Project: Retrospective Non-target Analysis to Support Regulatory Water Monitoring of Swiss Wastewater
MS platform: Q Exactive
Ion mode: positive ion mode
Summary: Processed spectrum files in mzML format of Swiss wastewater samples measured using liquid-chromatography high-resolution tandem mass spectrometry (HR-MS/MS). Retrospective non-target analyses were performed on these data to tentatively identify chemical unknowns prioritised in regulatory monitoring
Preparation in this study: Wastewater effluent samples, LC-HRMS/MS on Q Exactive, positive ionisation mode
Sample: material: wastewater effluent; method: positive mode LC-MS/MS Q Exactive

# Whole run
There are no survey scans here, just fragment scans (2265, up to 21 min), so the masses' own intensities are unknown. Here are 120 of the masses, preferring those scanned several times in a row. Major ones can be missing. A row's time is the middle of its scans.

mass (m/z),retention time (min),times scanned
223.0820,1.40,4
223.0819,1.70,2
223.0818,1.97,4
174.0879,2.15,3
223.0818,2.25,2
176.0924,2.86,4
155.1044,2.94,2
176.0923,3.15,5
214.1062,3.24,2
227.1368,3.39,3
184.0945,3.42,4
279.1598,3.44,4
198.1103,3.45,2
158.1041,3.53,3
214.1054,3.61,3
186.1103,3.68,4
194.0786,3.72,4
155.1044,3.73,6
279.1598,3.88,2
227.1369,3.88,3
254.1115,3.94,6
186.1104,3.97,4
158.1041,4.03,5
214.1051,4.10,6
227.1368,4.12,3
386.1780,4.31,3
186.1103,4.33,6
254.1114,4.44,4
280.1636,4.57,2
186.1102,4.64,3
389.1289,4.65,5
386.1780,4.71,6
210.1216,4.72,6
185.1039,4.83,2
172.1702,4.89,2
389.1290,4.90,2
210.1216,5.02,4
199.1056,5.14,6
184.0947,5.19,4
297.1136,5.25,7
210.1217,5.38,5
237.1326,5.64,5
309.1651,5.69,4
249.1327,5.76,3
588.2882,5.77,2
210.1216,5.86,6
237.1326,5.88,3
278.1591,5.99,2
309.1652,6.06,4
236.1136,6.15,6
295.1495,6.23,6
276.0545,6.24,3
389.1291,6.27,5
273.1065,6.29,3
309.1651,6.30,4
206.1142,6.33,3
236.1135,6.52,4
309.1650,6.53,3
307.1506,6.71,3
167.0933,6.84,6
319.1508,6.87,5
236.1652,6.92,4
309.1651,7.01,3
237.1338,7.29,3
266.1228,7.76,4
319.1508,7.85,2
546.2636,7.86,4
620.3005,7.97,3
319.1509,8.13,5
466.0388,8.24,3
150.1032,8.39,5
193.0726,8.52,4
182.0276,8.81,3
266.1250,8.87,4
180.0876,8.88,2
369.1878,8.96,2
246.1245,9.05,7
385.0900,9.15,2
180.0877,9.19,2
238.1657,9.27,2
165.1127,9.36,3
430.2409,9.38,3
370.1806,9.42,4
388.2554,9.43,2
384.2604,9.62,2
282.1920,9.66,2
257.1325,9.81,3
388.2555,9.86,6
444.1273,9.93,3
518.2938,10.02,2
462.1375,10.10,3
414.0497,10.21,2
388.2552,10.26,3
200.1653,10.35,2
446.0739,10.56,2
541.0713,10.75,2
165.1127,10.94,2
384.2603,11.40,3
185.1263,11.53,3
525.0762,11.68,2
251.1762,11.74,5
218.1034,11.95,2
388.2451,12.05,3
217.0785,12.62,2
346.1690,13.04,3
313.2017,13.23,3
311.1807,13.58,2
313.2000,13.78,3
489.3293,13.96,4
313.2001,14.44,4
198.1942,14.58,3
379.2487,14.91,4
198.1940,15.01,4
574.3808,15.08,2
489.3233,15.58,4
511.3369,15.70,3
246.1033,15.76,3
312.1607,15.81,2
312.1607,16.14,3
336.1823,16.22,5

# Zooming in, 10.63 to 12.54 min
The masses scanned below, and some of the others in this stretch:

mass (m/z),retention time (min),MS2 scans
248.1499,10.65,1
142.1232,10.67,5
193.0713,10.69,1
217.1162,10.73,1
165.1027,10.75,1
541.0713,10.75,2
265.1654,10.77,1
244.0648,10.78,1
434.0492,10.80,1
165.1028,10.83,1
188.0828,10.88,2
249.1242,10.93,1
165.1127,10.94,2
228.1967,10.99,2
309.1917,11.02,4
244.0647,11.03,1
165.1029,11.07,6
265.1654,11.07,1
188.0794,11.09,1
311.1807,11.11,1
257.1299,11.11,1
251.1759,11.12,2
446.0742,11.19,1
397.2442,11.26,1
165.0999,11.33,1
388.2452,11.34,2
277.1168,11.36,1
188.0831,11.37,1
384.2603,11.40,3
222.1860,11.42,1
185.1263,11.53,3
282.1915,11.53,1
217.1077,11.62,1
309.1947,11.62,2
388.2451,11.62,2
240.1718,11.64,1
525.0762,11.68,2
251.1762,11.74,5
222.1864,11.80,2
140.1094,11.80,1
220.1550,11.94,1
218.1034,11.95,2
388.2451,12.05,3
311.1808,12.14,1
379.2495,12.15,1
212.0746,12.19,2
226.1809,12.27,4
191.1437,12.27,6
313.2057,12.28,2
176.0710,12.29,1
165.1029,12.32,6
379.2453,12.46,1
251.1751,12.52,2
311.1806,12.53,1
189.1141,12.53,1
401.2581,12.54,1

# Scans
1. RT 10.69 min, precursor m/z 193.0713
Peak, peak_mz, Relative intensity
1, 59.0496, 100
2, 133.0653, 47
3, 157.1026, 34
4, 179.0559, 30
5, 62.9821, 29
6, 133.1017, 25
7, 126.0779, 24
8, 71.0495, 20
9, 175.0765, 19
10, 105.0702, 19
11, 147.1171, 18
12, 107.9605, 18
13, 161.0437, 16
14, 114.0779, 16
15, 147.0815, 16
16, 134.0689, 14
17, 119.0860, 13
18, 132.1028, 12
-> Ion C7H13O6+, likely [M+H]+ of C7H12O6; structure open. Some main peaks are unassigned, so the spectrum may be mixed.

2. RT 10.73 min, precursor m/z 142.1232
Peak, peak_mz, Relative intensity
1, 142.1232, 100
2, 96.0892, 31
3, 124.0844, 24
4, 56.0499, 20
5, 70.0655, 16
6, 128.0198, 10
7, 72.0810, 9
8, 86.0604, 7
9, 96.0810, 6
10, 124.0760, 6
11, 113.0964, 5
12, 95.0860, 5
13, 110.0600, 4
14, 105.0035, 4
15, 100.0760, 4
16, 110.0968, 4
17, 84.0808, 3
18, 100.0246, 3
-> Composition C8H16NO+; not identified further. Estimated probability 1.00.
Peak assignments:
- 56.0499 C3H6N+
- 70.0655 C4H8N+
- 72.0810 C4H10N+
- 84.0808 C5H10N+
- 86.0604 C4H8NO+
- 95.0860 C7H11+
- 96.0810 C6H10N+
- 100.0760 C5H10NO+
- 110.0968 C7H12N+
- 113.0964 C7H13O+
- 142.1232 precursor

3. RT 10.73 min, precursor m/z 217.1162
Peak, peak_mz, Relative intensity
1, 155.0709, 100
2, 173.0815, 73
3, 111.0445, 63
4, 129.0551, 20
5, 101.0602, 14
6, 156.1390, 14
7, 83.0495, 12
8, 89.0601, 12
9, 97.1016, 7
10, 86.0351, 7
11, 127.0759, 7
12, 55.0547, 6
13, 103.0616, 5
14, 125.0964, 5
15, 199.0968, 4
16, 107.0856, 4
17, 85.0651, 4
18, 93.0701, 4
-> Small ions: 89.0601 C4H9O2+. No formula scored well. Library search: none.

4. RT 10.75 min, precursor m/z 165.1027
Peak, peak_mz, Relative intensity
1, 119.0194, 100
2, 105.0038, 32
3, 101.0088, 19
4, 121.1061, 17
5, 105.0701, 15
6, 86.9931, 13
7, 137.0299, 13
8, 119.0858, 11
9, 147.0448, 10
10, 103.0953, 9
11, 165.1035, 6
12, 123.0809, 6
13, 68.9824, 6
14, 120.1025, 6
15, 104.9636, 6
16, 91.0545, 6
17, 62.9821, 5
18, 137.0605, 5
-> Ion formula probably C9H13N2O+. This spectrum alone may not be enough to confirm it. Some main peaks are unassigned, so the spectrum may be mixed.

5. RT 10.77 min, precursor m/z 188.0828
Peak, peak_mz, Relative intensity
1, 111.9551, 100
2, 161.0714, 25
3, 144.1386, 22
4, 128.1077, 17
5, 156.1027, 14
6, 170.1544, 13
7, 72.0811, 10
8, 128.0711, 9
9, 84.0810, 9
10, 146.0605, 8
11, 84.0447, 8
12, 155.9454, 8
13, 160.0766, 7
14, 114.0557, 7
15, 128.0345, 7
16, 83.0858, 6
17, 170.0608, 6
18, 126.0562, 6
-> Losses from the precursor: HCN to 161.0714. Small ions: 128.1077 C7H14NO+, 84.0810 C5H10N+, 84.0447 C4H6NO+, 83.0858 C6H11+, 72.0811 C4H10N+. No formula scored well. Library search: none.

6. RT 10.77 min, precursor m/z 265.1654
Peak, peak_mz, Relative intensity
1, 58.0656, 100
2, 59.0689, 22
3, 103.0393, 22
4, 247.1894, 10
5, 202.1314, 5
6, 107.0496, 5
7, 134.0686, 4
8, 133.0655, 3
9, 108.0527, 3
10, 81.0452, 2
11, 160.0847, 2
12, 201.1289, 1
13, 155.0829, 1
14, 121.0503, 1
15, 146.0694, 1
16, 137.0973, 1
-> Ion formula probably C12H25O6+. This scan alone may not settle the call. Some main peaks are unassigned, so the spectrum may be mixed.

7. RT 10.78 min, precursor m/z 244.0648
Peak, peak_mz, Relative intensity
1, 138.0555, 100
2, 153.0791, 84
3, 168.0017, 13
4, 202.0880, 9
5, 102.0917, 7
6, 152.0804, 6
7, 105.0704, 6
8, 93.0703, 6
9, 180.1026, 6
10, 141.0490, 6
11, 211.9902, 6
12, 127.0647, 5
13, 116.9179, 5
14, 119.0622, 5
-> Ion formula probably C10H14NO4S+. Estimated probability 0.53.
Peak assignments:
- 93.0703 C7H9+
- 105.0704 C8H9+
- 138.0555 C7H8NO2+
- 153.0791 C8H11NO2+•
- 180.1026 C10H14NO2+

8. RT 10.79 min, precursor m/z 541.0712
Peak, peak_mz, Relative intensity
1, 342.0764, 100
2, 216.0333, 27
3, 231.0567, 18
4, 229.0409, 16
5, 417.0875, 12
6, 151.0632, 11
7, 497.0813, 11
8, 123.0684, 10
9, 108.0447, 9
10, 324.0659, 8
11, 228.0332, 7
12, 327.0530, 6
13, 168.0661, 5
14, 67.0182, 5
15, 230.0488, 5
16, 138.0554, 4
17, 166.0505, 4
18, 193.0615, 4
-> Losses from the precursor: CO2 to 497.0813. Small ions: 168.0661 C8H10NO3+, 108.0447 C6H6NO+, 67.0182 C4H3O+. No formula scored well. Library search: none.

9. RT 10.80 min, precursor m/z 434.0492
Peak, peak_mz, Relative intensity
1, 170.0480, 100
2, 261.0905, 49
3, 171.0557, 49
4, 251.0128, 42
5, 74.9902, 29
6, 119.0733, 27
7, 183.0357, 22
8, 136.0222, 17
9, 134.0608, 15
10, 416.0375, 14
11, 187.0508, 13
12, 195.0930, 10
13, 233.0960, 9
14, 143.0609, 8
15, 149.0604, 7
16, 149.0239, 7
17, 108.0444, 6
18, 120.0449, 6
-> Losses from the precursor: H2O to 416.0375. Small ions: 143.0609 C9H7N2+, 108.0444 C6H6NO+. Ranked ion formulas (unconfirmed): C18H16N3O6S2+, score 0.13. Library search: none.

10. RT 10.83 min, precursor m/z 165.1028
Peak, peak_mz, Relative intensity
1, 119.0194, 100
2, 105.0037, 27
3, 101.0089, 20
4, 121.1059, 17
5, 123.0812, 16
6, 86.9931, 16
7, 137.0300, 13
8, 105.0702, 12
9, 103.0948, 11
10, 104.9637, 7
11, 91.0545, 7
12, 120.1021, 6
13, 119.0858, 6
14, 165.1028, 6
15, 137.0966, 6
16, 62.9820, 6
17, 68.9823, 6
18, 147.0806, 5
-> Ion formula probably C9H13N2O+. This spectrum alone may not be enough to confirm it. Some main peaks are unassigned, so the spectrum may be mixed.

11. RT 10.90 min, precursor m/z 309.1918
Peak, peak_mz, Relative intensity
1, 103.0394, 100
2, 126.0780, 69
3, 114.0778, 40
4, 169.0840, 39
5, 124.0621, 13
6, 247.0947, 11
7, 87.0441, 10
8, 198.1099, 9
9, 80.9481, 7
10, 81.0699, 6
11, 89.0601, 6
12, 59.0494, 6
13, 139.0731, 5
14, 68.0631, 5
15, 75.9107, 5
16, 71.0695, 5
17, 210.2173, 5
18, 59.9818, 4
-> Composition C14H29O7+; not identified further. This scan alone may not settle the call.

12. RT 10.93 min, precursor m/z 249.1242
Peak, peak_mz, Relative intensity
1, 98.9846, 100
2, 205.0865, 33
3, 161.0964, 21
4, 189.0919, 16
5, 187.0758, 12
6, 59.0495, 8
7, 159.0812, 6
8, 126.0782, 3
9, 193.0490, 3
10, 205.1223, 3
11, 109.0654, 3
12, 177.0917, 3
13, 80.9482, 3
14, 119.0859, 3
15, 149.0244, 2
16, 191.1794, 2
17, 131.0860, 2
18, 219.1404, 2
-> Ion formula probably C13H17N2O3+. This spectrum alone may not be enough to confirm it. Some main peaks are unassigned, so the spectrum may be mixed.

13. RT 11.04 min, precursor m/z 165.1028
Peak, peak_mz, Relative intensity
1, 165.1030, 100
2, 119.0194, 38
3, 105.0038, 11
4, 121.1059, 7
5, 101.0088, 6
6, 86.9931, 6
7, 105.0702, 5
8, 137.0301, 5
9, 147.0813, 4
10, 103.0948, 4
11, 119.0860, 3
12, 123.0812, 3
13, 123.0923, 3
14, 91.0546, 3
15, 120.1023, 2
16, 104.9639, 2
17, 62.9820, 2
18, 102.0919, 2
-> Composition C9H13N2O+; not identified further. This scan alone may not settle the call.

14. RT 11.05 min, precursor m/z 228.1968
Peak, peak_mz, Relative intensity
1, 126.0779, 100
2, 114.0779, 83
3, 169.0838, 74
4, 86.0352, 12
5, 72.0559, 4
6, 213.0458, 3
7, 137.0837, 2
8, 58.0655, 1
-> Ion formula probably C13H26NO2+. This scan alone may not settle the call. Some main peaks are unassigned, so the spectrum may be mixed.

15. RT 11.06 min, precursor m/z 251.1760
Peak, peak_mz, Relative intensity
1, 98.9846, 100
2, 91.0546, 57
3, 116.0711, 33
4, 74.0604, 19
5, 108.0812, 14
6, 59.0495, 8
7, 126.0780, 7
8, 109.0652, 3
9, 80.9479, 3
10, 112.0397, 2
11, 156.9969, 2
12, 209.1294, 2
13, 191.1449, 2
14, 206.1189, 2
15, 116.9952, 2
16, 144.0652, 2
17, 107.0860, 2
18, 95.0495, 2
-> Small ions: 116.0711 C5H10NO2+, 108.0812 C7H10N+, 91.0546 C7H7+, 74.0604 C3H8NO+, 59.0495 C3H7O+. Possible markers: 91.0546 (benzyl or tropylium). No formula scored well. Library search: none.

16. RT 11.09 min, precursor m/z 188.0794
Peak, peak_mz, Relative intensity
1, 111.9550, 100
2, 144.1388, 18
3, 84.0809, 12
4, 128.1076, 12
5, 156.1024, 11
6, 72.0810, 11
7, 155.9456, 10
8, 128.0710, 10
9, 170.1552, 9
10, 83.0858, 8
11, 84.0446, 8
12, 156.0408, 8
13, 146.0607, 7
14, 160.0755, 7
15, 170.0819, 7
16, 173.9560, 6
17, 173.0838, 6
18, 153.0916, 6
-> Small ions: 153.0916 C9H13O2+, 128.0710 C6H10NO2+, 84.0809 C5H10N+, 84.0446 C4H6NO+, 83.0858 C6H11+, 72.0810 C4H10N+. No formula scored well. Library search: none.

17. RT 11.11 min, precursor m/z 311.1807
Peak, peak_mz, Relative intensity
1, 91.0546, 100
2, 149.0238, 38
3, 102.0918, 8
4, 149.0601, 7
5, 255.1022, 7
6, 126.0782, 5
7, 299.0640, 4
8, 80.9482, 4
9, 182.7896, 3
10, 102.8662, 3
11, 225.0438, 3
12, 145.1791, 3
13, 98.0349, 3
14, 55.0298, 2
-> Small ions: 102.0918 C5H12NO+, 91.0546 C7H7+. Possible markers: 91.0546 (benzyl or tropylium). No formula scored well. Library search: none.

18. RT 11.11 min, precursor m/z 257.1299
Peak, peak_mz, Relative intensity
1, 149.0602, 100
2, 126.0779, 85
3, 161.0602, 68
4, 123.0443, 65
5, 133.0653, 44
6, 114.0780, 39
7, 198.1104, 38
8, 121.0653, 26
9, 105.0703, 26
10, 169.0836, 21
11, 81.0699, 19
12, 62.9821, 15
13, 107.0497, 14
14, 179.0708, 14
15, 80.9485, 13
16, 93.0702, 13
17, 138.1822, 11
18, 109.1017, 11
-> Small ions: 123.0443 C7H7O2+, 121.0653 C8H9O+, 109.1017 C8H13+, 107.0497 C7H7O+, 105.0703 C8H9+, 93.0702 C7H9+, 81.0699 C6H9+. No formula scored well. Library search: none.

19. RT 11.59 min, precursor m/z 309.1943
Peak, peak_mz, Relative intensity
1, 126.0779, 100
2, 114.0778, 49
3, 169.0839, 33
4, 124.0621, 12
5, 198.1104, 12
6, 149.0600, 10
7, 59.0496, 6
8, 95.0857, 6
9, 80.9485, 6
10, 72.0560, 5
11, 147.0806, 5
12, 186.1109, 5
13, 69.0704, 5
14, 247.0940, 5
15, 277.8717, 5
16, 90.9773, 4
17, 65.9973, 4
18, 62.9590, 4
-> Small ions: 95.0857 C7H11+, 59.0496 C3H7O+. No formula scored well. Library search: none.

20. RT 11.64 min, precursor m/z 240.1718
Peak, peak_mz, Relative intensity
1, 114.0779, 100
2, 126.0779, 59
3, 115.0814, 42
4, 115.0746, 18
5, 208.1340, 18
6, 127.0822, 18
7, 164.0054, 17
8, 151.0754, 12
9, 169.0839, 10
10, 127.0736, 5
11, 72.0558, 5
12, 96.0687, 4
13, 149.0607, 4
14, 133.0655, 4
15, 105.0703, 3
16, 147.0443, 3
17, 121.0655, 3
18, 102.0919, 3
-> Ion formula probably C12H22N3O2+. This scan alone may not settle the call.

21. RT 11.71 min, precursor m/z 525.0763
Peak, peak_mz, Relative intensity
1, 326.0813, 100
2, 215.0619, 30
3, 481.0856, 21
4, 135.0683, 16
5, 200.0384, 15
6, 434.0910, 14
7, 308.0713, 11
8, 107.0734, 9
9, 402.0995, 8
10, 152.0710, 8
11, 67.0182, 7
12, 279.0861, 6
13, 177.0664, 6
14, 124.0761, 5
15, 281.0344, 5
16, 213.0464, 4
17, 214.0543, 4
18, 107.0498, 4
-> Losses from the precursor: CO2 to 481.0856. Small ions: 152.0710 C8H10NO2+, 124.0761 C7H10NO+, 67.0182 C4H3O+. No formula scored well. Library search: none.

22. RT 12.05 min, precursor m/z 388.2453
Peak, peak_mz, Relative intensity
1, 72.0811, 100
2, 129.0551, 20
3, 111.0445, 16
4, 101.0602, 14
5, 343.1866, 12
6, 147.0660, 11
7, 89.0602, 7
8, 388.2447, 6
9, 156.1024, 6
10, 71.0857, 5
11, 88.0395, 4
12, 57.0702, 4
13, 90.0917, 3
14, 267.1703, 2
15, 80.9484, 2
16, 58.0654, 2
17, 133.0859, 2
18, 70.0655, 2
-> Losses from the precursor: C2H7N to 343.1866. Ranked ion formulas (unconfirmed): C18H34N3O6+, score 0.52. Top candidate: [M+H]+ of C18H33N3O6. Under C18H34N3O6+: fragment formulas: 343.1866 C16H27N2O6+, 156.1024 C8H14NO2+, 147.0660 C6H11O4+, 129.0551 C6H9O3+, 111.0445 C6H7O2+, 101.0602 C5H9O2+, 89.0602 C4H9O2+, 88.0395 C3H6NO2+, 72.0811 C4H10N+, 71.0857 C5H11+. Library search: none.

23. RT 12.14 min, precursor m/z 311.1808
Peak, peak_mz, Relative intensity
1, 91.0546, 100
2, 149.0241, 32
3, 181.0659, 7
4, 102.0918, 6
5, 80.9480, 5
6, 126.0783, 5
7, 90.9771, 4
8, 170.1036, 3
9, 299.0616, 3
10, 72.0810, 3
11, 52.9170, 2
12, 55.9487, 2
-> Small ions: 102.0918 C5H12NO+, 91.0546 C7H7+. Possible markers: 91.0546 (benzyl or tropylium). No formula scored well. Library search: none.

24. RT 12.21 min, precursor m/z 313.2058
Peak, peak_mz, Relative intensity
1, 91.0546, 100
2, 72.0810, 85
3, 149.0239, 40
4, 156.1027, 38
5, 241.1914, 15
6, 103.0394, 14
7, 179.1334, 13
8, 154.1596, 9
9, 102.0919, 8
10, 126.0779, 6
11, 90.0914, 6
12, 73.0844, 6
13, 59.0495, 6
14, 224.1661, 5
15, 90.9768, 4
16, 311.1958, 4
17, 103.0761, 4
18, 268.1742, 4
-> Small ions: 154.1596 C10H20N+, 103.0394 C4H7O3+, 102.0919 C5H12NO+, 91.0546 C7H7+, 90.0914 C4H12NO+, 72.0810 C4H10N+, 59.0495 C3H7O+. Possible markers: 91.0546 (benzyl or tropylium). No formula scored well. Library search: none.

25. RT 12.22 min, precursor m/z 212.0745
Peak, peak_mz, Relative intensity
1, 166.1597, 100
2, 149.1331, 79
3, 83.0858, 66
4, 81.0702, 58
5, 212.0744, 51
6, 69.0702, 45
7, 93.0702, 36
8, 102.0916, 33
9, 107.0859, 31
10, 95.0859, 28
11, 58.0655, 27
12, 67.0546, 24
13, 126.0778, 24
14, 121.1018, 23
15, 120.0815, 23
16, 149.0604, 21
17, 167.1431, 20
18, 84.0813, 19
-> Small ions: 121.1018 C9H13+, 120.0815 C8H10N+, 107.0859 C8H11+, 95.0859 C7H11+, 93.0702 C7H9+, 84.0813 C5H10N+, 83.0858 C6H11+, 81.0702 C6H9+, 69.0702 C5H9+, 67.0546 C5H7+, 58.0655 C3H8N+. Possible markers: 120.0815 (phenylalanine immonium), 84.0813 (lysine or pipecolate immonium). No formula scored well. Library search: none.

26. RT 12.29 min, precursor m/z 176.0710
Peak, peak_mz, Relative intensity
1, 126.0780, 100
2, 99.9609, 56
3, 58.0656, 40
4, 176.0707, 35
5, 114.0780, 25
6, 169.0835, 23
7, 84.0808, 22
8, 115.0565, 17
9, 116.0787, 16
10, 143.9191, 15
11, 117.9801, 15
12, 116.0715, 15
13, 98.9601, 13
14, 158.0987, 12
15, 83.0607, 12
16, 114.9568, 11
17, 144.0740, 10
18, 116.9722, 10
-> Composition C10H10NO2+; not identified further. This scan alone may not settle the call. Some main peaks are unassigned, so the spectrum may be mixed.

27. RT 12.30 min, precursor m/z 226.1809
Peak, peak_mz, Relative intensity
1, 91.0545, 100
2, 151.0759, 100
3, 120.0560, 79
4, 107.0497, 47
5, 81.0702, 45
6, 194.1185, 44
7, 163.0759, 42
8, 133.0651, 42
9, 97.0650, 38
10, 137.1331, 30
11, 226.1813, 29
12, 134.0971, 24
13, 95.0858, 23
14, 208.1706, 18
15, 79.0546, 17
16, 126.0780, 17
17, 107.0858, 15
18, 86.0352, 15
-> Composition C13H24NO2+; not identified further. This scan alone may not settle the call.

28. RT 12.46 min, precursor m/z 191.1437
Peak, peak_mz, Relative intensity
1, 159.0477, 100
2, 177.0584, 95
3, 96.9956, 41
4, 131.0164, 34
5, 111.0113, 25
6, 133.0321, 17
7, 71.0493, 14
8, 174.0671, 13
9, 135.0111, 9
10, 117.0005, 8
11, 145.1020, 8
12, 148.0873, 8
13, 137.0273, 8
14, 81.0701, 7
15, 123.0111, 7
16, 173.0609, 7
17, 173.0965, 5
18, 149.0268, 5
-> Ion formula probably C13H19O+. Some main peaks are unassigned, so the spectrum may be mixed.

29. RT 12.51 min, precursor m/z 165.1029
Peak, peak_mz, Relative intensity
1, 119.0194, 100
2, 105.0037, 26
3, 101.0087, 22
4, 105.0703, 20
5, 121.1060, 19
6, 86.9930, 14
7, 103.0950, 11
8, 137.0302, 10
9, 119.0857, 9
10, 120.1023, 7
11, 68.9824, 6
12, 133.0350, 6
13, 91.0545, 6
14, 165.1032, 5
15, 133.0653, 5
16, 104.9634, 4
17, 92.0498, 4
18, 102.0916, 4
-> Ion formula probably C9H13N2O+. This scan alone may not settle the call.

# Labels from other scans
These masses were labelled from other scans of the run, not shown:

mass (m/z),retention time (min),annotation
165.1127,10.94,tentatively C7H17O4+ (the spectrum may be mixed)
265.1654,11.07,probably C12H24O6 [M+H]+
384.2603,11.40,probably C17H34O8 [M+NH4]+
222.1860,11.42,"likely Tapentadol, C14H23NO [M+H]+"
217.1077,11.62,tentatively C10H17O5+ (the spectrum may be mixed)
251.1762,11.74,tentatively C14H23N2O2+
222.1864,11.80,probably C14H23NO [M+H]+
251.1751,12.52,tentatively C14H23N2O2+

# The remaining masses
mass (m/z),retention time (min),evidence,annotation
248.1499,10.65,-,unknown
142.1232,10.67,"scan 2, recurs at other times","C8H16NO+ (perhaps background, or a peak's tail)"
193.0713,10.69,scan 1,probably C7H12O6 [M+H]+ (the spectrum may be mixed)
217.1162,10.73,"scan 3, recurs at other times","unknown (perhaps background, or a peak's tail)"
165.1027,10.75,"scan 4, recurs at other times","tentatively C9H13N2O+ (the spectrum may be mixed) (perhaps background, or a peak's tail)"
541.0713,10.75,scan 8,unknown
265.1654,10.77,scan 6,tentatively C12H25O6+ (the spectrum may be mixed)
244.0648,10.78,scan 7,tentatively C10H14NO4S+
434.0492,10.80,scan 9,unknown
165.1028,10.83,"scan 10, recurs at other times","tentatively C9H13N2O+ (the spectrum may be mixed) (perhaps background, or a peak's tail)"
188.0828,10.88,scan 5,unknown
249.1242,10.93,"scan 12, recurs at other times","tentatively C13H17N2O3+ (the spectrum may be mixed) (perhaps background, or a peak's tail)"
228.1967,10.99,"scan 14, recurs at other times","tentatively C13H26NO2+ (the spectrum may be mixed) (perhaps background, or a peak's tail)"
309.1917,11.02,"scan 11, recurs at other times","probably C14H29O7+ (perhaps background, or a peak's tail)"
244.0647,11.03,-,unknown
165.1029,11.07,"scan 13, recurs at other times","probably C9H13N2O+ (perhaps background, or a peak's tail)"
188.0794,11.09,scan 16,unknown
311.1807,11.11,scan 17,unknown
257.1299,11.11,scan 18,unknown
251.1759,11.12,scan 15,unknown
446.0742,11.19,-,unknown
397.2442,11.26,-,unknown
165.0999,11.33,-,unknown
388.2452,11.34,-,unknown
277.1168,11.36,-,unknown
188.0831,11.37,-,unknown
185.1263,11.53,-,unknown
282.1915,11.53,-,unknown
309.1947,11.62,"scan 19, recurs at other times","unknown (perhaps background, or a peak's tail)"
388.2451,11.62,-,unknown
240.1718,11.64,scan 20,tentatively C12H22N3O2+
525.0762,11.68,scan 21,unknown
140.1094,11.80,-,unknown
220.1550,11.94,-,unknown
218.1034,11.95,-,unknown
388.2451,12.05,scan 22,unknown
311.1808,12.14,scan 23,unknown
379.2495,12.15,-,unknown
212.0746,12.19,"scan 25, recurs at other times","unknown (perhaps background, or a peak's tail)"
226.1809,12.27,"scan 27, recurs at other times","probably C13H24NO2+ (perhaps background, or a peak's tail)"
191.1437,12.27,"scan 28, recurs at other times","tentatively C13H19O+ (the spectrum may be mixed) (perhaps background, or a peak's tail)"
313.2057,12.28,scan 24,unknown
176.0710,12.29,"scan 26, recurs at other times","probably C10H10NO2+ (the spectrum may be mixed) (perhaps background, or a peak's tail)"
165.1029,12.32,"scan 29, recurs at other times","tentatively C9H13N2O+ (perhaps background, or a peak's tail)"
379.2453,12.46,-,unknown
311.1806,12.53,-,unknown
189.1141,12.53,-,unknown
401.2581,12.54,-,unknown